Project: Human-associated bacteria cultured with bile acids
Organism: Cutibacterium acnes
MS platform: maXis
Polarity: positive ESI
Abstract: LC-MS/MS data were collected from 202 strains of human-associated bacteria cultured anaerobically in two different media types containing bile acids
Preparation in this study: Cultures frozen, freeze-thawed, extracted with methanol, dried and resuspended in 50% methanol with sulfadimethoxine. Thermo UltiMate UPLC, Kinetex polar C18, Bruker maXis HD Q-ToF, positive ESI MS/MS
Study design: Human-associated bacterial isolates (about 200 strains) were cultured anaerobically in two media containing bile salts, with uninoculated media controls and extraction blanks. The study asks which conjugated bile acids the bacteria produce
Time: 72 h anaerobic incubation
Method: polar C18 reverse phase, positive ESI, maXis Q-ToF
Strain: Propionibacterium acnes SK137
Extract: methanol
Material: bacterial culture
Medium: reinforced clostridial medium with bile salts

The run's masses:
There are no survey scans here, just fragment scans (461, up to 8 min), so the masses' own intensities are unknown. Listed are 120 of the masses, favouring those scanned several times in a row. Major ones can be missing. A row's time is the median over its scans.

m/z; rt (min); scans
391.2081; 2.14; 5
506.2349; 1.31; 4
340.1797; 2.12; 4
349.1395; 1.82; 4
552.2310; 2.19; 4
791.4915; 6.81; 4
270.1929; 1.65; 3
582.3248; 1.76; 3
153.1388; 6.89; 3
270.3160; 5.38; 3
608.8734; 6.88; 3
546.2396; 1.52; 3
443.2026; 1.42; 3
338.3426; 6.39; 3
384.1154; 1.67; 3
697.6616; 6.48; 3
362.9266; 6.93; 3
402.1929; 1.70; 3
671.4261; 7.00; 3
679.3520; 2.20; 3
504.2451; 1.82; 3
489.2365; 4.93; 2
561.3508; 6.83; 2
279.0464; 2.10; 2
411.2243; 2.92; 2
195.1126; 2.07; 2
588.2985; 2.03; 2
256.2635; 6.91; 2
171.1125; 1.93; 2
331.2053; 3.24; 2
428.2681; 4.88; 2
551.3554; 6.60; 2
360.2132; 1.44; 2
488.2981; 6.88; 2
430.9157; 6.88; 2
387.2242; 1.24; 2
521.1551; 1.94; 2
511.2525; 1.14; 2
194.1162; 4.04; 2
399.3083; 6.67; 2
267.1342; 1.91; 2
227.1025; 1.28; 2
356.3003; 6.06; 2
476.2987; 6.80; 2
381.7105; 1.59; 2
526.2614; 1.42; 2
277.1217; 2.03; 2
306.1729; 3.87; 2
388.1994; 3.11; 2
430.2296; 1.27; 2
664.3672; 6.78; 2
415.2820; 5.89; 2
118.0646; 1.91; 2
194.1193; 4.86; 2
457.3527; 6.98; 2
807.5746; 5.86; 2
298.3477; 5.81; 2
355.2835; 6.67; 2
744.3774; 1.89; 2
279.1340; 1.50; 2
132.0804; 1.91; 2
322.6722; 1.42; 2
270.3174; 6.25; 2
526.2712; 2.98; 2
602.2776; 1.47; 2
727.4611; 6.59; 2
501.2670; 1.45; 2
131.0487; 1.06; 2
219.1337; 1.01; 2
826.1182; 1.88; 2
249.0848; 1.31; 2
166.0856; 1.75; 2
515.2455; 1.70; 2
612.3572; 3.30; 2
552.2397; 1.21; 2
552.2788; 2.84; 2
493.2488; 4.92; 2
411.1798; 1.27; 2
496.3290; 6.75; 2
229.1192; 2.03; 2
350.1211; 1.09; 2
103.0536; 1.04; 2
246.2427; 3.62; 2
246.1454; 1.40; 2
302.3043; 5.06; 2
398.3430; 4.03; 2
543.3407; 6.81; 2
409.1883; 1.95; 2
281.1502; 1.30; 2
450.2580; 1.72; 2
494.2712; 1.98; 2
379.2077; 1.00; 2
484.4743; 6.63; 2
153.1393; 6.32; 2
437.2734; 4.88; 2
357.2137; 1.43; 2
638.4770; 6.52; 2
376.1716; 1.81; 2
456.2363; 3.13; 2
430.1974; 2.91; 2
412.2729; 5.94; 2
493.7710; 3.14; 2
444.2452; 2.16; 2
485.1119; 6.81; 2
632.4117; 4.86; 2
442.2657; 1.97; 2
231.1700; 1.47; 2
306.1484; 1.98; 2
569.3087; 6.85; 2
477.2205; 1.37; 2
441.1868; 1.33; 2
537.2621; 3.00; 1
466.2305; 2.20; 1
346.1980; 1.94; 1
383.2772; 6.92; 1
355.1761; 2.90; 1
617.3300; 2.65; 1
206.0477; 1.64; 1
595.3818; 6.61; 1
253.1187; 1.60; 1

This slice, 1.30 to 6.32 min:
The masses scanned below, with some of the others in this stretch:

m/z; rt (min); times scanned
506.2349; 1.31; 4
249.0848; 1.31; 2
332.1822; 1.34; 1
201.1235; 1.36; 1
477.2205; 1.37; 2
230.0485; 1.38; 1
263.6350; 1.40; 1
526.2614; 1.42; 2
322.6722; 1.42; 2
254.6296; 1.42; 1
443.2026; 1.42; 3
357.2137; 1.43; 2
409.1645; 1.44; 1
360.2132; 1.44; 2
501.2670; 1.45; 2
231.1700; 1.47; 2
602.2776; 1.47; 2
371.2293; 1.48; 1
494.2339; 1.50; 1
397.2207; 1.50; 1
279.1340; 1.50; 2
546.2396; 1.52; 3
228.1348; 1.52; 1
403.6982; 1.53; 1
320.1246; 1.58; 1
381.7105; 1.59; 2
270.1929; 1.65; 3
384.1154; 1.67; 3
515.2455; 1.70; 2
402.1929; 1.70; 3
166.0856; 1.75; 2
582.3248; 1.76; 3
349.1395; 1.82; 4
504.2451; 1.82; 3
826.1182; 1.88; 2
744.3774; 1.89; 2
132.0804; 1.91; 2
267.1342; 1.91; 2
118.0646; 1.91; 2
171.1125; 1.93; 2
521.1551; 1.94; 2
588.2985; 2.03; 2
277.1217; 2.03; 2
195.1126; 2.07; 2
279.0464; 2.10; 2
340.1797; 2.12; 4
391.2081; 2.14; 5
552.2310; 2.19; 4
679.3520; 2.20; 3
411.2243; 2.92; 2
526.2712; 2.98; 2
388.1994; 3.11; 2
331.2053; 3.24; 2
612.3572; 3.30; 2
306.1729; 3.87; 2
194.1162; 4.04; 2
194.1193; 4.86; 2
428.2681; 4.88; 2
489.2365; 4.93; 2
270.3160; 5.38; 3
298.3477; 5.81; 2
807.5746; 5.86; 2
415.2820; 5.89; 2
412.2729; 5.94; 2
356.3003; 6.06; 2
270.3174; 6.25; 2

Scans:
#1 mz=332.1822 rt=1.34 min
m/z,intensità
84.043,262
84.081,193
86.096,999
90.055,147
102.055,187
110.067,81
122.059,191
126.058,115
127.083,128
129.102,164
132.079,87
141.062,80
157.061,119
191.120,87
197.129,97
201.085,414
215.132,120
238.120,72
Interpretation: Best ion formula, uncertain: C14H26N3O6+.
Candidates for C14H25N3O6 [M+H]+, with the chance of each: Ile-Glu-Ala, CCC(C)C(N)C(=O)NC(CCC(=O)O)C(=O)NC(C)C(=O)O, p=0.22; Glu-Ala-Leu, CC(C)CC(NC(=O)C(C)NC(=O)C(N)CCC(=O)O)C(=O)O, p=0.04; Ala-Glu-Ile, CCC(C)C(NC(=O)C(CCC(=O)O)NC(=O)C(C)N)C(=O)O, p=0.03; something else, p=0.71
Peaks: 238.120 C11H16N3O3+; 197.129 C10H17N2O2+; 157.061 C6H9N2O3+; 129.102 C6H13N2O+; 102.055 C4H8NO2+; 90.055 C3H8NO2+; 86.096 C5H12N+; 84.081 C5H10N+

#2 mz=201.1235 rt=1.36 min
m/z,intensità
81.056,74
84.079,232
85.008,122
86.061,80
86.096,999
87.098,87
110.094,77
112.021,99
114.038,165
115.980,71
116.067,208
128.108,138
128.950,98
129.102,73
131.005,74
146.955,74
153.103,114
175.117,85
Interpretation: Best ion formula, uncertain: C9H17N2O3+.
Candidates for C9H16N2O3 [M+H]+, with the chance of each: CC(C)CC1N=C(O)C(CO)N=C1O, p=0.06; C=C(N)C(=O)NC(C(=O)O)C(C)CC (in silico), p=0.04; something else, p=0.90
Peaks: 153.103 C8H13N2O+; 129.102 C6H13N2O+; 128.108 C7H14NO+; 86.096 C5H12N+; 86.061 C4H8NO+

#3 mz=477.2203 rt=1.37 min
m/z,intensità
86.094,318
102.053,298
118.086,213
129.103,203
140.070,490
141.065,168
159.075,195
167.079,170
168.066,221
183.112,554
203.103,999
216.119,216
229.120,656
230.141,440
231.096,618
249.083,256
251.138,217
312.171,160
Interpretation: Likely formula C19H32N4O10 ([M+H]+, ion C19H33N4O10+). This scan alone may not settle the call.
Peaks: 312.171 C18H22N3O2+; 251.138 C13H19N2O3+; 249.083 C7H13N4O6+; 230.141 C14H18N2O+•; 229.120 C13H15N3O+•; 203.103 C8H15N2O4+; 183.112 C9H15N2O2+; 168.066 C8H10NO3+; 141.065 C6H9N2O2+; 129.103 C6H13N2O+; 118.086 C5H12NO2+

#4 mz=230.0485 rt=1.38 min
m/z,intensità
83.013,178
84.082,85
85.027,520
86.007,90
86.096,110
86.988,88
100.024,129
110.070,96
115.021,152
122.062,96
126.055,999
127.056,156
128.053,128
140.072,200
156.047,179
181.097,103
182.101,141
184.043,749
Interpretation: Likely formula C9H11NO4S ([M+H]+, ion C9H12NO4S+). This scan alone may not settle the call.
Peaks: 184.043 C8H10NO2S+; 156.047 C7H10NOS+; 128.053 C6H10NS+; 126.055 C6H8NO2+; 115.021 C5H7OS+; 83.013 C4H3O2+

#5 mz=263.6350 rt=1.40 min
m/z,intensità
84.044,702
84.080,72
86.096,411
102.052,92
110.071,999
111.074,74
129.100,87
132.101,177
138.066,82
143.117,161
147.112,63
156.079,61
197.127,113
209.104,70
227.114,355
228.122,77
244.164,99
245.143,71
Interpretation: Not annotated.

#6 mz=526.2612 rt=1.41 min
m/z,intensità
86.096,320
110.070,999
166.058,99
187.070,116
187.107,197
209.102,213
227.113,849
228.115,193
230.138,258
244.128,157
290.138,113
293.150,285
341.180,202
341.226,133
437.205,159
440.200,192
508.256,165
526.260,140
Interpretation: Likely formula C22H35N7O8 ([M+H]+, ion C22H36N7O8+). Class: Polypeptides. This scan alone may not settle the call.
Candidates for C22H35N7O8 [M+H]+, with the chance of each: CCC(C)C(NC(=O)CNC(=O)C(N)CCC(=O)O)C(=O)NC(Cc1cnc[nH]1)C(=O)NC(C)C(=O)O (in silico), p=0.11; CC(C)CC(NC(=O)CNC(=O)C(N)CCC(=O)O)C(=O)NC(Cc1cnc[nH]1)C(=O)NC(C)C(=O)O, p=0.06; something else, p=0.83
Peaks: 526.260 precursor; 440.200 C20H30N3O8+; 437.205 C20H29N4O7+; 293.150 C15H21N2O4+; 290.138 C16H20NO4+; 230.138 C11H20NO4+; 187.107 C8H15N2O3+; 187.070 C5H9N5O3+•; 86.096 C5H12N+

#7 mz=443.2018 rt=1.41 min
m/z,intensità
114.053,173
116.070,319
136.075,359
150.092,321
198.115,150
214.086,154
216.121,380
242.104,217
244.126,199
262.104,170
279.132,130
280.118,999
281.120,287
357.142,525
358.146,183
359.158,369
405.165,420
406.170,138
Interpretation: Likely formula C20H30N2O9 ([M+H]+, ion C20H31N2O9+).
Candidates for C20H30N2O9 [M+H]+, with the chance of each: CC(C)C(NC(=O)C(Cc1ccc(O)cc1)NCC(=O)C(O)C(O)C(O)CO)C(=O)O (in silico), p=0.06; CC(C)C(NC(=O)C(Cc1ccc(O)cc1)NCC1(O)OC(CO)C(O)C1O)C(=O)O (in silico), p=0.05; something else, p=0.89
Peaks: 359.158 C16H25NO8+•; 357.142 C16H23NO8+•; 280.118 C14H18NO5+; 242.104 C14H14N2O2+•; 214.086 C13H12NO2+; 198.115 C13H14N2+•; 150.092 C9H12NO+; 136.075 C8H10NO+; 116.070 C5H10NO2+

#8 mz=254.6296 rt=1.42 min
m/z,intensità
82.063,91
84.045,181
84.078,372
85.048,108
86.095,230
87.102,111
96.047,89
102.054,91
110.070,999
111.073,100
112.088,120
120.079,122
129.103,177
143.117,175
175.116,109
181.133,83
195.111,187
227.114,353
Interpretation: Unknown.

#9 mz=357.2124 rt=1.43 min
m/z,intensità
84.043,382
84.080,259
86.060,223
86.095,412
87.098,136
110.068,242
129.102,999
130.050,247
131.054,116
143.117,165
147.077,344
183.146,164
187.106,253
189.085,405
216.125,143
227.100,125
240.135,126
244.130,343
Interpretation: Tentatively Ile-Pro-Gln, CCC(C)C(N)C(=O)N1CCCC1C(=O)NC(CCC(N)=O)C(=O)O or a related isomer (C16H28N4O5, [M+H]+). This scan alone may not settle the call.
Candidates for C16H28N4O5 [M+H]+, with the chance of each: Ile-Pro-Gln, CCC(C)C(N)C(=O)N1CCCC1C(=O)NC(CCC(N)=O)C(=O)O, p=0.28; Leu-Pro-Gln, CC(C)CC(N)C(=O)N1CCCC1C(=O)NC(CCC(N)=O)C(=O)O, p=0.14; something else, p=0.58
Peaks: 244.130 C10H18N3O4+; 240.135 C11H18N3O3+; 216.125 C13H16N2O+•; 147.077 C5H11N2O3+; 143.117 C7H15N2O+; 130.050 C5H8NO3+; 129.102 C6H13N2O+; 86.095 C5H12N+; 86.060 C4H8NO+; 84.080 C5H10N+

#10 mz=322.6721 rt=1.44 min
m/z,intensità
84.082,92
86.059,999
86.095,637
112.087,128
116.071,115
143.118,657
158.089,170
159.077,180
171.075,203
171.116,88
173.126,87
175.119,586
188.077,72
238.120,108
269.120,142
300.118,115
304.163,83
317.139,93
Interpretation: Fragments with one fitting formula: 116.071 C5H10NO2+, 86.059 C4H8NO+, 84.082 C5H10N+.

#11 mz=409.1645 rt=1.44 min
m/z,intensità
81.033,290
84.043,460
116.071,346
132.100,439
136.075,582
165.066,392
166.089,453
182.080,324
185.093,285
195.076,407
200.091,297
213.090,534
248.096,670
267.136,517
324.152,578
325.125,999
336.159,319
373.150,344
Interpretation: Fragments with one fitting formula: 116.071 C5H10NO2+.

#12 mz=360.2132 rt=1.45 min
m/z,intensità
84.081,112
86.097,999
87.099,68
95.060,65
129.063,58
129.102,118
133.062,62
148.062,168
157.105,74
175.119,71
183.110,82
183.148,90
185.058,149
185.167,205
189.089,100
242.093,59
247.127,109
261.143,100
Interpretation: Likely formula C16H29N3O6 ([M+H]+, ion C16H30N3O6+).
Candidates for C16H29N3O6 [M+H]+, with the chance of each: Ile-Val-Glu, CCC(C)C(N)C(=O)NC(C(=O)NC(CCC(=O)O)C(=O)O)C(C)C, p=0.14; Leu-Val-Glu, CC(C)CC(N)C(=O)NC(C(=O)NC(CCC(=O)O)C(=O)O)C(C)C, p=0.08; Val-Ile-Glu, CCC(C)C(NC(=O)C(N)C(C)C)C(=O)NC(CCC(=O)O)C(=O)O, p=0.07; Val-Leu-Glu, CC(C)CC(NC(=O)C(N)C(C)C)C(=O)NC(CCC(=O)O)C(=O)O, p=0.04; something else, p=0.67
Peaks: 261.143 C11H21N2O5+; 189.089 C10H11N3O+•; 185.058 C10H7N3O+•; 133.062 C4H9N2O3+; 129.102 C6H13N2O+; 95.060 C5H7N2+; 86.097 C5H12N+; 84.081 C5H10N+

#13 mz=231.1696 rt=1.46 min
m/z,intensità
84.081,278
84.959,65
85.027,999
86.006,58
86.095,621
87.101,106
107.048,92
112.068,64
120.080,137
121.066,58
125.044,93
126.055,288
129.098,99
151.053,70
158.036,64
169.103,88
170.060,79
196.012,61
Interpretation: Ion formula C11H23N2O3+; adduct and structure open. Class: Carboxylic acids and derivatives. This scan alone may not settle the call.
Peaks: 126.055 C6H8NO2+; 120.080 C8H10N+; 107.048 C7H7O+; 86.095 C5H12N+; 84.081 C5H10N+

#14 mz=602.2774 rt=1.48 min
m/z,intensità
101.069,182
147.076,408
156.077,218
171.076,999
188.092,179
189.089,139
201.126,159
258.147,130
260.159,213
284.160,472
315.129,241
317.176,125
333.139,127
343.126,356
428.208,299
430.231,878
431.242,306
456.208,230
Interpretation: Likely formula C24H39N7O11 ([M+H]+, ion C24H40N7O11+). Class: Carboxylic acids and derivatives. This scan alone may not settle the call.
Peaks: 456.208 C19H30N5O8+; 428.208 C13H30N7O9+; 343.126 C13H19N4O7+; 260.159 C11H22N3O4+; 201.126 C12H15N3+•; 189.089 C8H9N6+; 188.092 C8H14NO4+; 171.076 C7H11N2O3+; 156.077 C6H10N3O2+; 147.076 C5H11N2O3+

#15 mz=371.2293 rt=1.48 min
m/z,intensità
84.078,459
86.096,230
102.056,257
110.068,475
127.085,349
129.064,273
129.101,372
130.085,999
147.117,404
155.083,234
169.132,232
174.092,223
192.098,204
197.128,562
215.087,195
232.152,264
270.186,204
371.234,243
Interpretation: Best ion formula, uncertain: C17H31N4O5+.

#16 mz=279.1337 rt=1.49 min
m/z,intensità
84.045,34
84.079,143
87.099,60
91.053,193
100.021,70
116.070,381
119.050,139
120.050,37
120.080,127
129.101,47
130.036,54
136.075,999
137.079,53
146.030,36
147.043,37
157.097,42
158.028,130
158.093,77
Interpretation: Likely formula C14H18N2O4 ([M+H]+, ion C14H19N2O4+). Class: Carboxylic acids and derivatives. This scan alone may not settle the call.
Peaks: 157.097 C7H13N2O2+; 136.075 C8H10NO+; 120.080 C8H10N+; 119.050 C8H7O+; 116.070 C5H10NO2+

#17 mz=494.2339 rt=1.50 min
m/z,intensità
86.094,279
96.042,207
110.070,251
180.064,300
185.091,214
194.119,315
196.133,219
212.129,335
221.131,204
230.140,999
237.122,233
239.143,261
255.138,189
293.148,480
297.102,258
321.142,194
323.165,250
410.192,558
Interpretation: Best ion formula, uncertain: C20H36N3O11+. This scan alone may not settle the call.
Peaks: 410.192 C19H28N3O7+; 255.138 C17H19O2+; 239.143 C17H19O+; 237.122 C12H17N2O3+; 230.140 C14H18N2O+•; 221.131 C17H17+; 212.129 C11H18NO3+; 196.133 C11H18NO2+; 194.119 C11H16NO2+; 185.091 C8H13N2O3+

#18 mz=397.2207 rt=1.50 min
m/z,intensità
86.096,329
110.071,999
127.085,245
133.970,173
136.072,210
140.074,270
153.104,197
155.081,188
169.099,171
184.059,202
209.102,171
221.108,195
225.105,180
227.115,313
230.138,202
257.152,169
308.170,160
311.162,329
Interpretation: Best ion formula, uncertain: C17H29N6O5+. This scan alone may not settle the call.
Peaks: 308.170 C14H22N5O3+; 257.152 C15H19N3O+•; 230.138 C11H20NO4+; 221.108 C15H13N2+; 184.059 C6H8N4O3+•; 155.081 C7H11N2O2+; 136.072 C3H10N3O3+; 110.071 C5H8N3+; 86.096 C5H12N+

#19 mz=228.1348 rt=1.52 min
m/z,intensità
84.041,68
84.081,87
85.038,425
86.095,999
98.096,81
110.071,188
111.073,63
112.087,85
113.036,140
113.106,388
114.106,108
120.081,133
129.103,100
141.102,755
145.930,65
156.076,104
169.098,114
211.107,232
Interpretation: Ion formula C10H18N3O3+; adduct and structure open.

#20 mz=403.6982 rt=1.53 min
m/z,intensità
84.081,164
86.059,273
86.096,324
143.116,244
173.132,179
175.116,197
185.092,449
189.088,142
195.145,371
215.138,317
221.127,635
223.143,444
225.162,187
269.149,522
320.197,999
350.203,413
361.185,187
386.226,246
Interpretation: Fragments with one fitting formula: 173.132 C13H17+, 86.096 C5H12N+, 86.059 C4H8NO+, 84.081 C5H10N+.

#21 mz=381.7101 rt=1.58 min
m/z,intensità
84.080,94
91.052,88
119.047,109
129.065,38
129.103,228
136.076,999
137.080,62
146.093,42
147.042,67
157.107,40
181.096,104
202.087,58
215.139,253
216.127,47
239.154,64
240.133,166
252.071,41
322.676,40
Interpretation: Fragments with one fitting formula: 136.076 C8H10NO+, 129.103 C6H13N2O+, 84.080 C5H10N+.

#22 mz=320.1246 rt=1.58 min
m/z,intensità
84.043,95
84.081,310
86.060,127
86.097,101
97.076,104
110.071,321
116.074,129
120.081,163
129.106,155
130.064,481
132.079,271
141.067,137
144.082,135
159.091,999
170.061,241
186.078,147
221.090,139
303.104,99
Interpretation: Likely formula C15H17N3O5 ([M+H]+, ion C15H18N3O5+).
Candidates for C15H17N3O5 [M+H]+, with the chance of each: Tryptophyl-Aspartate, NC(Cc1c[nH]c2ccccc12)C(=O)NC(CC(=O)O)C(=O)O, p=0.39; aspartyltryptophan, NC(CC(=O)O)C(=O)NC(Cc1c[nH]c2ccccc12)C(=O)O, p=0.03; something else, p=0.58
Peaks: 186.078 C11H10N2O+•; 159.091 C10H11N2+; 141.067 C6H9N2O2+; 130.064 C9H8N+; 120.081 C8H10N+; 110.071 C5H8N3+; 97.076 C5H9N2+; 86.097 C5H12N+; 86.060 C4H8NO+; 84.081 C5H10N+

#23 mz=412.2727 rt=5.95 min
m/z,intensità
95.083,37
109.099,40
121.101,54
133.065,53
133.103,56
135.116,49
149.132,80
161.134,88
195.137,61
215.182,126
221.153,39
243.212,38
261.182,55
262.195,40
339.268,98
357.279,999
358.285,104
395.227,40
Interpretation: Fragments with one fitting formula: 149.132 C11H17+, 121.101 C9H13+.

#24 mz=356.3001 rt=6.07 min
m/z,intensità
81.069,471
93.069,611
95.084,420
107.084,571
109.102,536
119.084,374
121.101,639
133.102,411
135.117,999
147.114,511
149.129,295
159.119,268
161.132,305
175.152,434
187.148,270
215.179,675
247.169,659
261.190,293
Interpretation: Fragments with one fitting formula: 135.117 C10H15+, 133.102 C10H13+, 121.101 C9H13+, 109.102 C8H13+, 81.069 C6H9+.

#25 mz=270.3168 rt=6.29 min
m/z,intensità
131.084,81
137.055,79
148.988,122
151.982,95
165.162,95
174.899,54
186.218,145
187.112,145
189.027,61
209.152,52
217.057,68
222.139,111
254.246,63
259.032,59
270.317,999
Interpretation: Ion formula C18H40N+; adduct and structure open. This scan alone may not settle the call.

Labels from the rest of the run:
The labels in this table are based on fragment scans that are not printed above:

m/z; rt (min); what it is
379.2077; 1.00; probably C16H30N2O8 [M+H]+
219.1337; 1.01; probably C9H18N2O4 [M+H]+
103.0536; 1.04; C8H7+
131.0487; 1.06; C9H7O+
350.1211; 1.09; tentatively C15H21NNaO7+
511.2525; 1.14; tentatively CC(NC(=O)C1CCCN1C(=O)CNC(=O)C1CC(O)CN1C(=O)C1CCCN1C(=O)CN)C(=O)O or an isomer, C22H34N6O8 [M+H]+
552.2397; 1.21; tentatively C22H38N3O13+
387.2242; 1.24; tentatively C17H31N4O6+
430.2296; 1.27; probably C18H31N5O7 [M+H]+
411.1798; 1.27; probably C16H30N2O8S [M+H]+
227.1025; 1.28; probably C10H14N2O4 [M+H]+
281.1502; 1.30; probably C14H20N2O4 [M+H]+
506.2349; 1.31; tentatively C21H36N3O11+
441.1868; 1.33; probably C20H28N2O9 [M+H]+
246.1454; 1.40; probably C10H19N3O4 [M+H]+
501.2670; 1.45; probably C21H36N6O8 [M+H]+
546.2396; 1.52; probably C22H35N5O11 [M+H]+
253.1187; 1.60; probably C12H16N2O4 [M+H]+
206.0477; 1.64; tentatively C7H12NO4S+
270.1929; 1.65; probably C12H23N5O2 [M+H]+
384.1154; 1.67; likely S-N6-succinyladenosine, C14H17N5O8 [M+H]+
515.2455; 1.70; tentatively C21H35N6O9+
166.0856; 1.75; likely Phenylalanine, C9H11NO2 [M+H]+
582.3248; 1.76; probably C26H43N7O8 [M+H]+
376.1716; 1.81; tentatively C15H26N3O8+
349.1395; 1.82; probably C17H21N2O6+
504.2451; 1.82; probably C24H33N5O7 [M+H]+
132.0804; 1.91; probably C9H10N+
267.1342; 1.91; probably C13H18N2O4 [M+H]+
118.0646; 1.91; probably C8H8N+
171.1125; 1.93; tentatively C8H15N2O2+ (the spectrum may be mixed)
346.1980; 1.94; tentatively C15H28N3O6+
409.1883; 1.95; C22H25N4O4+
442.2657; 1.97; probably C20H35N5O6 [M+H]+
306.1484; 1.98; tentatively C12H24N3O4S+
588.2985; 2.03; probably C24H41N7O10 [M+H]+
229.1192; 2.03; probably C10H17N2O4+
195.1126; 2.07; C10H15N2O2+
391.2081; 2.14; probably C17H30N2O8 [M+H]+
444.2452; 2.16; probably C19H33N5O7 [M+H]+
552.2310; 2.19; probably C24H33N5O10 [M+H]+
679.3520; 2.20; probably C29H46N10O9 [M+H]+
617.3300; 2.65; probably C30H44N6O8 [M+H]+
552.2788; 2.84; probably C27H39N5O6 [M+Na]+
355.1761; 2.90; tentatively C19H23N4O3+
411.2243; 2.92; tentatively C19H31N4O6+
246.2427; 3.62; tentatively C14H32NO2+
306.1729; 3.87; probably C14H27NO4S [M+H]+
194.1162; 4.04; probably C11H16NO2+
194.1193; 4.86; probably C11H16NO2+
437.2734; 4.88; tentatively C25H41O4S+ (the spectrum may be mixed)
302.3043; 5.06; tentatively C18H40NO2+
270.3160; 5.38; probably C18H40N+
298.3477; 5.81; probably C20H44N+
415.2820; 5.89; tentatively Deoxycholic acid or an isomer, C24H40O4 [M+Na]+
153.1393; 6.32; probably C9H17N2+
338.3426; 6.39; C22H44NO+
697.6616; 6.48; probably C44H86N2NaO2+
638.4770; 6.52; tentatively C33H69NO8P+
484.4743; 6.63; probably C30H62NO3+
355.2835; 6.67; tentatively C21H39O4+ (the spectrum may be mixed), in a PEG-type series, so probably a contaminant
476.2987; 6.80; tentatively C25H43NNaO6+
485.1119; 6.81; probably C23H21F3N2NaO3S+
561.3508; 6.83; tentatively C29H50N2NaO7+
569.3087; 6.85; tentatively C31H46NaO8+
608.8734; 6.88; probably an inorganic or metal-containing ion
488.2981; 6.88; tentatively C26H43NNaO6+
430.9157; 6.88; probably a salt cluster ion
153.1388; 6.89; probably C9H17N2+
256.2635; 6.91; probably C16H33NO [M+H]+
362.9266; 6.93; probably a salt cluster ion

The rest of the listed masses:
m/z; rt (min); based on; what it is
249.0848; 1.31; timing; probably [M+Na]+ of the molecule that gives 227.1025 (C10H14N2O4)
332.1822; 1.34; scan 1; tentatively C14H26N3O6+
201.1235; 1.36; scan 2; tentatively C9H17N2O3+
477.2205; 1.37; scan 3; probably C19H32N4O10 [M+H]+
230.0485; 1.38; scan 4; probably C9H11NO4S [M+H]+
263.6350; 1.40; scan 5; not assigned
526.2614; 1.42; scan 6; probably C22H35N7O8 [M+H]+
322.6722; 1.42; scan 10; not assigned
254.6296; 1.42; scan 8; not assigned
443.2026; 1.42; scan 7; probably C20H30N2O9 [M+H]+
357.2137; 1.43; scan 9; tentatively Ile-Pro-Gln or an isomer, C16H28N4O5 [M+H]+
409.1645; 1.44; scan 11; not assigned
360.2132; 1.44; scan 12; probably C16H29N3O6 [M+H]+
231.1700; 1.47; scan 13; probably C11H23N2O3+
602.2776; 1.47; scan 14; probably C24H39N7O11 [M+H]+
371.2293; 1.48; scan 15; tentatively C17H31N4O5+
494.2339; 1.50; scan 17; tentatively C20H36N3O11+
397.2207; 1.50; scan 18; tentatively C17H29N6O5+
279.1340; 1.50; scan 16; probably C14H18N2O4 [M+H]+
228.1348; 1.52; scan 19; probably C10H18N3O3+
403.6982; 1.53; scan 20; not assigned
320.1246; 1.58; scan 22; probably C15H17N3O5 [M+H]+
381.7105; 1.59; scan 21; not assigned
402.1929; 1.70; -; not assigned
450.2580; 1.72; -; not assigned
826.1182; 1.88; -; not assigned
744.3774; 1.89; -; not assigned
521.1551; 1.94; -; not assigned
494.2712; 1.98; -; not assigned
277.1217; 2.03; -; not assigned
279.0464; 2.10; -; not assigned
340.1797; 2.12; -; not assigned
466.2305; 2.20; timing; probably [M+Na]+ of the molecule that gives 444.2452 (C19H33N5O7)
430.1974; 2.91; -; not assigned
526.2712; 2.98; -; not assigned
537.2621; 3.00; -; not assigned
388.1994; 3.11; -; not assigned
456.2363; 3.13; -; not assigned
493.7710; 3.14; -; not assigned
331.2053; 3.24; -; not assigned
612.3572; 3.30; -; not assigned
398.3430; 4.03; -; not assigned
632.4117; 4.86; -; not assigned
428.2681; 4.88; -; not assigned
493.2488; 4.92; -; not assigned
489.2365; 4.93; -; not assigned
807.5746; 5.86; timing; probably [2M+Na]+ of the molecule that gives 415.2820 (tentatively Deoxycholic acid or an isomer)
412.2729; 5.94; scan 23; not assigned
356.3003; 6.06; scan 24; not assigned
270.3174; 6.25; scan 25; probably C18H40N+
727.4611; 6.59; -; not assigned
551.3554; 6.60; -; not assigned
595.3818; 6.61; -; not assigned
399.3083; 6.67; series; probably a PEG-type polymer or detergent, one of a series 44.026 Da apart in neutral mass
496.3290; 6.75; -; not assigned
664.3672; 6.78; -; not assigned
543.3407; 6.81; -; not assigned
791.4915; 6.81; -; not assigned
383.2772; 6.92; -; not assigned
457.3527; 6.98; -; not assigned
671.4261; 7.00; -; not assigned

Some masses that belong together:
- At 1.28 min, 2 masses probably come from one molecule, C10H14N2O4: 227.1025 [M+H]+ and 249.0848 [M+Na]+.
- At 2.16 min, 2 masses probably come from one molecule, C19H33N5O7: 444.2452 [M+H]+ and 466.2305 [M+Na]+.
- At 5.89 min, 2 masses probably come from one molecule, tentatively Deoxycholic acid or an isomer (C24H40O4): 415.2820 [M+Na]+ and 807.5746 [2M+Na]+.